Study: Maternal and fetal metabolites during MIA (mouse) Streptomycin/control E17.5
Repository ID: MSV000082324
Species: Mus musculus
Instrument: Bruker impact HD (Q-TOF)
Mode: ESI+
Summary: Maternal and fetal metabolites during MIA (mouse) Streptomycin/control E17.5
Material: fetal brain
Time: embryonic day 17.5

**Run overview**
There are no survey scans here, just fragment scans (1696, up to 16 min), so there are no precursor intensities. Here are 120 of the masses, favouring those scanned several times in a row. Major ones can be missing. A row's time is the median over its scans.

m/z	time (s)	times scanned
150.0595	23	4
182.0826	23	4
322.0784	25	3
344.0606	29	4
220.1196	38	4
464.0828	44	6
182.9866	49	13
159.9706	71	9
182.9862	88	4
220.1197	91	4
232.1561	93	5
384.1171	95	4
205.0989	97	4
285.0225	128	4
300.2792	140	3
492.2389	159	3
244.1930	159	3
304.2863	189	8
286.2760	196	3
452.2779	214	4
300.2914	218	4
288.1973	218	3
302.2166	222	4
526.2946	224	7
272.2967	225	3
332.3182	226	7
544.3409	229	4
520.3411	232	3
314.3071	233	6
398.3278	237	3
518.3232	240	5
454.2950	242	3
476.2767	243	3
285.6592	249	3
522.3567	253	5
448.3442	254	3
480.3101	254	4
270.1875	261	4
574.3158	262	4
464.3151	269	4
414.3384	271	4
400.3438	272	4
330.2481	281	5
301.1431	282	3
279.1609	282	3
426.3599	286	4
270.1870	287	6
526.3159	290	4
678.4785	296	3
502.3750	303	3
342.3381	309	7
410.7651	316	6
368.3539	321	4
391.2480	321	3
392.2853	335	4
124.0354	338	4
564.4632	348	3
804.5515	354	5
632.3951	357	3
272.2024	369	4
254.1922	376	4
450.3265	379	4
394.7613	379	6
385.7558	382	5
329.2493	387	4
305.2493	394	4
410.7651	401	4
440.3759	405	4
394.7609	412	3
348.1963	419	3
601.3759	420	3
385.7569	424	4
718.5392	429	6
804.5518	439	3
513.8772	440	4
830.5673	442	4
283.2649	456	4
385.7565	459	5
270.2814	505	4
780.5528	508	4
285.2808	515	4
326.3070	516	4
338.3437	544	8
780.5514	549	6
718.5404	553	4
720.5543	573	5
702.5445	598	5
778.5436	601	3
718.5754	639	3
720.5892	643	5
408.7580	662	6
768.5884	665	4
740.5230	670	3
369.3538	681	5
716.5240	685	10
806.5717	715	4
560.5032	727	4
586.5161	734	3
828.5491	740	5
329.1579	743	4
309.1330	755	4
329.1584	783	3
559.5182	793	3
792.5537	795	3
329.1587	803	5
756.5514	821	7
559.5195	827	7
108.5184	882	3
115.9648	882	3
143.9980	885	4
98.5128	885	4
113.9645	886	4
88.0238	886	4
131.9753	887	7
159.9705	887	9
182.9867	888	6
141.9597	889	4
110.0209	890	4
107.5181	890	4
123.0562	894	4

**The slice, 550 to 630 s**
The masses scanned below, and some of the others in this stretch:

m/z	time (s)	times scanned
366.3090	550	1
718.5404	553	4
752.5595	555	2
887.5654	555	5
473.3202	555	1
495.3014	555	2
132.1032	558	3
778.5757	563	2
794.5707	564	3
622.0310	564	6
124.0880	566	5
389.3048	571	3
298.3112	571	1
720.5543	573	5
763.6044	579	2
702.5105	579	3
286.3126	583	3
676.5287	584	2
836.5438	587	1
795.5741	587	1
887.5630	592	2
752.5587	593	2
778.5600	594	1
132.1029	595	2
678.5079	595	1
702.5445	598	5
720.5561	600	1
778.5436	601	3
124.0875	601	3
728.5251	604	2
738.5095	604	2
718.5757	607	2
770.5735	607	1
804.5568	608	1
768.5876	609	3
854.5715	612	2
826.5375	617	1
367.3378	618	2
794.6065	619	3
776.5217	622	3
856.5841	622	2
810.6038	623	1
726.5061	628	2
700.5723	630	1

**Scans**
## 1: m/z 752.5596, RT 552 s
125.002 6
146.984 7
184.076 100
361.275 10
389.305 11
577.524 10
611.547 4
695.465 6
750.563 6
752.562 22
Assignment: The ion is C43H79NO7P+. Confidence 0.91. Class: Glycerophospholipids. This scan alone may not settle the call.
Annotated peaks:
- 125.002 C2H6O4P+
- 146.984 C4H4O4P+
- 361.275 C23H37O3+
- 389.305 C25H41O3+
- 577.524 C37H69O4+
- 611.547 C41H71O3+
- 752.562 C43H79NO7P+ precursor

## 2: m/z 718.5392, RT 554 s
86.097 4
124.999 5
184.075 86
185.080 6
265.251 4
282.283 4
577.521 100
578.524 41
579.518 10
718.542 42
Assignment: The ion is C39H77NO8P+. Confidence 1.00.
Annotated peaks:
- 86.097 C5H12N+
- 124.999 C2H6O4P+
- 577.521 C37H69O4+
- 579.518 C33H72O5P+
- 718.542 C39H77NO8P+ precursor

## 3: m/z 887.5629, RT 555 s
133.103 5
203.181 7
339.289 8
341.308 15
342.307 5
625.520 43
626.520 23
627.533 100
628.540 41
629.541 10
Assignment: A weak lead: PI 38:4, C47H83O13P, [M+H]+. Confidence 0.51.
Annotated peaks:
- 133.103 C10H13+
- 203.181 C15H23+
- 339.289 C21H39O3+
- 341.308 C21H41O3+

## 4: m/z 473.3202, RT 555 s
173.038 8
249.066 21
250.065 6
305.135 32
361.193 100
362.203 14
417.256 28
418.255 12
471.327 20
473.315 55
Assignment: Losses from the precursor: C4H8 to 417.256. Tentative formulas, best first: C28H45N2O2S+, score 0.09.

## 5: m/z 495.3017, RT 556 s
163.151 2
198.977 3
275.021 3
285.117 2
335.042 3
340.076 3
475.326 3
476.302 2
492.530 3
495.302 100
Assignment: The ion is C29H45NaO3P+. Another ion of the same compound would help confirm this.

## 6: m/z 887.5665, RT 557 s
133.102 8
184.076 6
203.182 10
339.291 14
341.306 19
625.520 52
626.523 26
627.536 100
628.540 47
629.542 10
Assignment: A weak lead: PI 38:4, C47H83O13P, [M+H]+. Confidence 0.51.
Annotated peaks:
- 133.102 C10H13+
- 203.182 C15H23+
- 339.291 C21H39O3+
- 341.306 C21H41O3+

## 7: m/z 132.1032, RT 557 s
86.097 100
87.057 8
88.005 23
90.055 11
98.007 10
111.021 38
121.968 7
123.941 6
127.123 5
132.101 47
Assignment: [M+H]+ of C6H13NO2; a weak lead is Leucine, CC(C)CC(N)C(=O)O or something close to it. This scan alone may not settle the call. Confidence 0.55.
Annotated peaks:
- 86.097 C5H12N+
- 90.055 C3H8NO2+
- 132.101 C6H14NO2+ precursor

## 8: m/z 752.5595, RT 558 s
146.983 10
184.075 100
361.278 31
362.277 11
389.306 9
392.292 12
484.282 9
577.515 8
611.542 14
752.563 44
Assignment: The ion is C43H79NO7P+. Confidence 0.98.
Annotated peaks:
- 361.278 C23H37O3+
- 389.306 C25H41O3+
- 392.292 C20H43NO4P+
- 484.282 C25H43NO6P+
- 611.542 C41H71O3+
- 752.563 C43H79NO7P+ precursor

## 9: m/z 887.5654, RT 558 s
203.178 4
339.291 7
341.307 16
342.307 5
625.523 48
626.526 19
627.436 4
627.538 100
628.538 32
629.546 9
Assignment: A weak lead: PI 38:4, C47H83O13P, [M+H]+. Confidence 0.52.
Annotated peaks:
- 339.291 C21H39O3+
- 341.307 C21H41O3+

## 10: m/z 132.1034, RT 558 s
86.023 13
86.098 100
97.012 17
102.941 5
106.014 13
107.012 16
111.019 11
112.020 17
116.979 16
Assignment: Tentative composition C6H14NO2+. This scan alone may not settle the call.

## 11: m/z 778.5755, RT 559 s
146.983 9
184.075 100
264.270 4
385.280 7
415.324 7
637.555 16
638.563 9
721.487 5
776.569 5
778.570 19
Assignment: The ion is C45H81NO7P+. Confidence 0.96.
Annotated peaks:
- 184.075 C5H15NO4P+
- 264.270 C18H34N+
- 415.324 C27H43O3+
- 638.563 C39H77NO3P+

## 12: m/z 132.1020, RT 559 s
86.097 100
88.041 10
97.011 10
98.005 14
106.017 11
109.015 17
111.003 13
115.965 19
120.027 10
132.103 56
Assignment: C6H14NO2+; most likely C6H13NO2 as [M+H]+. No structure assigned. Confidence 0.95.
Annotated peaks:
- 86.097 C5H12N+
- 88.041 C3H6NO2+
- 132.103 C6H14NO2+ precursor
Ranked candidates for C6H13NO2 [M+H]+:
- 0.25 Leucine, CC(C)CC(N)C(=O)O
- 0.07 Isoleucine, CCC(C)C(N)C(=O)O
- 0.68 not listed

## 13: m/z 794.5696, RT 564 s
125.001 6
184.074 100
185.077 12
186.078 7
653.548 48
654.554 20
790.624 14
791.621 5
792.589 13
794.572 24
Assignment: The ion is C45H81NO8P+. Confidence 0.99.
Annotated peaks:
- 125.001 C2H6O4P+
- 184.074 C5H15NO4P+
- 794.572 C45H81NO8P+ precursor

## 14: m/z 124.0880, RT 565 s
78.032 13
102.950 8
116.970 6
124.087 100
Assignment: Tentative composition C6H10N3+. This scan alone may not settle the call.

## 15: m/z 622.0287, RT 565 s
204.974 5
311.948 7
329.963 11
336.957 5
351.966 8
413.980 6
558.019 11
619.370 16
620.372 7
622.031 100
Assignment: Losses from the precursor: CH2O2 + H2O to 558.019.

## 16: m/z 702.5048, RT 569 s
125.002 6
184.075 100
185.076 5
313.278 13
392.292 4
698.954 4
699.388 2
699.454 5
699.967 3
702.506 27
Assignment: Lipid: PC 30:2 (C38H72NO8P, [M+H]+).
Annotated peaks:
- 125.002 C2H6O4P+
- 392.292 C20H43NO4P+
- 702.506 C38H73NO8P+ precursor

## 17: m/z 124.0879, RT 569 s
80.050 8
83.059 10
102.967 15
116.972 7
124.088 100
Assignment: Tentative composition C6H10N3+. This scan alone may not settle the call.

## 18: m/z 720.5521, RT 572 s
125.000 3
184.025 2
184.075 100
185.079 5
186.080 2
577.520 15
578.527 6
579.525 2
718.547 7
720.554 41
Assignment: Fragments are those of a phosphatidylcholine. Mass fits PC 31:0, C39H78NO8P, as [M+H]+.
Annotated peaks:
- 578.527 C33H73NO4P+
- 720.554 C39H79NO8P+ precursor

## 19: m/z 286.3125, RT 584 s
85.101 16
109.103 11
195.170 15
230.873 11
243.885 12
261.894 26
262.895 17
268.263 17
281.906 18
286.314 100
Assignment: Small ions: 85.101 C6H13+.

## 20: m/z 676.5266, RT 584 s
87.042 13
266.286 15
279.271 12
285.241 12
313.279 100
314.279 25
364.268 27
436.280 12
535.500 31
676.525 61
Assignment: The ion is C37H75NO7P+. Confidence 0.91.
Annotated peaks:
- 266.286 C18H36N+
- 279.271 C19H35O+
- 285.241 C17H33O3+
- 676.525 C37H75NO7P+ precursor

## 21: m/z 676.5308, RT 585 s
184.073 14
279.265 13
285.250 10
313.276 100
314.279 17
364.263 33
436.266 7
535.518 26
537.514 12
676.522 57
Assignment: Losses from the precursor: C2H8NO4P to 535.518. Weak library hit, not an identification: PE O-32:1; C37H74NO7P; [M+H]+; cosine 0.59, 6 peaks.

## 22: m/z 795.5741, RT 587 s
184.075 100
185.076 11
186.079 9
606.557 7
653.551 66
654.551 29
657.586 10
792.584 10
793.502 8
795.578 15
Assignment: Tentative composition C45H81NO8P+. The selected precursor is its M+1 isotope peak. Confidence 0.81.

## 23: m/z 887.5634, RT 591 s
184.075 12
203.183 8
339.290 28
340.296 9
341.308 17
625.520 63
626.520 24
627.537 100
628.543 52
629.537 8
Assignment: A weak lead: PI 38:4, C47H83O13P, [M+H]+. Confidence 0.51.
Annotated peaks:
- 203.183 C15H23+
- 339.290 C21H39O3+
- 341.308 C21H41O3+

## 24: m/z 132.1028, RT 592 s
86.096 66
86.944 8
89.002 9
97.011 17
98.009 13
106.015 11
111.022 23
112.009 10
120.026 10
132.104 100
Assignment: [M+H]+ of C6H13NO2; a weak lead is Leucine, CC(C)CC(N)C(=O)O or something close to it.

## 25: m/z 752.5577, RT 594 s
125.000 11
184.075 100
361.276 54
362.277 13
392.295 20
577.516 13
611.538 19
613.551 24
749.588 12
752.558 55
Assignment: The ion is C43H79NO7P+. Confidence 0.99.
Annotated peaks:
- 125.000 C2H6O4P+
- 184.075 C5H15NO4P+
- 361.276 C23H37O3+
- 752.558 C43H79NO7P+ precursor

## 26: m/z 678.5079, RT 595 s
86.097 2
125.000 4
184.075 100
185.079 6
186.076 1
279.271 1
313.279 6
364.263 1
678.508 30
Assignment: Level 3: PC 28:0 | C36H72NO8P | [M+H]+.

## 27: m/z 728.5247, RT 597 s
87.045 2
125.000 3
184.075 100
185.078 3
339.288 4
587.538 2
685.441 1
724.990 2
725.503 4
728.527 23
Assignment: Fragments are those of a phosphatidylcholine. Mass fits PC 32:3, C40H74NO8P, as [M+H]+. Only the total of carbons and double bonds is known.

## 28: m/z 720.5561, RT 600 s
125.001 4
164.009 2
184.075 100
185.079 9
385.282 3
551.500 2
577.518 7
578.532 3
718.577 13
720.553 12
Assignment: phosphatidylcholine; PC 31:0; C39H78NO8P; [M+H]+.
Annotated peaks:
- 125.001 C2H6O4P+
- 720.553 C39H79NO8P+ precursor

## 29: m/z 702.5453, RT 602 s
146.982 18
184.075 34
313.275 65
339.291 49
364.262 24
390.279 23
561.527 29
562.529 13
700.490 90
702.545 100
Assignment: The ion is C39H77NO7P+. Confidence 0.96.
Annotated peaks:
- 313.275 C19H37O3+
- 339.291 C21H39O3+
- 390.279 C20H41NO4P+
- 561.527 C37H69O3+
- 702.545 C39H77NO7P+ precursor

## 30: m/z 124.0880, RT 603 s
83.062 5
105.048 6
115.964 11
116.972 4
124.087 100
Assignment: The ion is C6H10N3+. This scan alone may not settle the call.

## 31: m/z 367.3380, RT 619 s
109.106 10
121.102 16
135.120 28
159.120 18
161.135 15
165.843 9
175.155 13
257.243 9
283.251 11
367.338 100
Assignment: Tentative composition C27H43+. This scan alone may not settle the call.

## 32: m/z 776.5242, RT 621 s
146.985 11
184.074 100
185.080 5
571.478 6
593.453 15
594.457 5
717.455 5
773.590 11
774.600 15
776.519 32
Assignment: Tentative composition C44H75NO8P+. This scan alone may not settle the call. Confidence 0.68.
Annotated peaks:
- 146.985 C4H4O4P+
- 184.074 C5H15NO4P+
- 571.478 C37H63O4+
- 717.455 C41H66O8P+
- 776.519 C44H75NO8P+ precursor

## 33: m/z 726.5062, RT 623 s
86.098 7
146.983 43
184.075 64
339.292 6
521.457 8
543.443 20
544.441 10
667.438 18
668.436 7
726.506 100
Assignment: A weak lead: PC 32:4, C40H72NO8P, [M+H]+. This scan alone may not settle the call. Confidence 0.66.
Annotated peaks:
- 86.098 C5H12N+
- 339.292 C21H39O3+
- 543.443 C35H59O4+
- 544.441 C34H58NO4+
- 667.438 C37H64O8P+
- 668.436 C36H63NO8P+
- 726.506 C40H73NO8P+ precursor

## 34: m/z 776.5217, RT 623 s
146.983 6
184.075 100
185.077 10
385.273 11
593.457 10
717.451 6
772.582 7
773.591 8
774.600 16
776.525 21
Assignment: Tentative composition C44H75NO8P+. This scan alone may not settle the call. Confidence 0.72.
Annotated peaks:
- 184.075 C5H15NO4P+
- 717.451 C41H66O8P+
- 776.525 C44H75NO8P+ precursor

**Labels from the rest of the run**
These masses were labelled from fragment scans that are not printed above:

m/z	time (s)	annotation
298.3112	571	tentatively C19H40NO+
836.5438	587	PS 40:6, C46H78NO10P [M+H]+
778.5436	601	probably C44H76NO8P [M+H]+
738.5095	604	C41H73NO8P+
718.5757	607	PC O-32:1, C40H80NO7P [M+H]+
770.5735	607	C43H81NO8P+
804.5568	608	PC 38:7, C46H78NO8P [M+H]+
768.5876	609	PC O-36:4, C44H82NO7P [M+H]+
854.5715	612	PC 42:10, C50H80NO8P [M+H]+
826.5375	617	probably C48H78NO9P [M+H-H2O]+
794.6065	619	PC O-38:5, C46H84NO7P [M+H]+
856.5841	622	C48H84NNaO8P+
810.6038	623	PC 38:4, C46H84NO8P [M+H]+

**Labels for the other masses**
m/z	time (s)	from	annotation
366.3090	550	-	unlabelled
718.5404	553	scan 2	C39H77NO8P+
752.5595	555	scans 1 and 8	probably C43H79NO7P+
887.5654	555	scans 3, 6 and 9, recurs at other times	tentatively PI 38:4, C47H83O13P [M+H]+ (perhaps background, or a peak's tail)
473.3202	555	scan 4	unlabelled
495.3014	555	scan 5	probably C29H45NaO3P+
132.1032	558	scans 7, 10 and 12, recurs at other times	tentatively Leucine or an isomer, C6H13NO2 [M+H]+ (perhaps background, or a peak's tail)
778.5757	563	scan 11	C45H81NO7P+
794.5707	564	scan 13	C45H81NO8P+
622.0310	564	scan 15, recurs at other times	unlabelled (perhaps background, or a peak's tail)
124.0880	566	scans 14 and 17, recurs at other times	tentatively C6H10N3+ (perhaps background, or a peak's tail)
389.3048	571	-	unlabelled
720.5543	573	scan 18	PC 31:0, C39H78NO8P [M+H]+
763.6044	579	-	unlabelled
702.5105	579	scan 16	PC 30:2, C38H72NO8P [M+H]+
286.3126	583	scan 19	unlabelled
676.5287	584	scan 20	C37H75NO7P+
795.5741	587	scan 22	perhaps an isotope peak of C45H81NO8P+
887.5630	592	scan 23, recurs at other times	tentatively PI 38:4, C47H83O13P [M+H]+ (perhaps background, or a peak's tail)
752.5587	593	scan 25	C43H79NO7P+
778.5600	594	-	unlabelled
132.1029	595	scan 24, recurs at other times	tentatively Leucine or an isomer, C6H13NO2 [M+H]+ (perhaps background, or a peak's tail)
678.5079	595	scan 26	PC 28:0, C36H72NO8P [M+H]+
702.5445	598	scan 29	C39H77NO7P+
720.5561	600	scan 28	PC 31:0, C39H78NO8P [M+H]+
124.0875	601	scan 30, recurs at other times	probably C6H10N3+ (perhaps background, or a peak's tail)
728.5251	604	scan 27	PC 32:3, C40H74NO8P [M+H]+
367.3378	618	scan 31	tentatively C27H43+
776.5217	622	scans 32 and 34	tentatively C44H75NO8P+
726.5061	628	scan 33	tentatively PC 32:4, C40H72NO8P [M+H]+
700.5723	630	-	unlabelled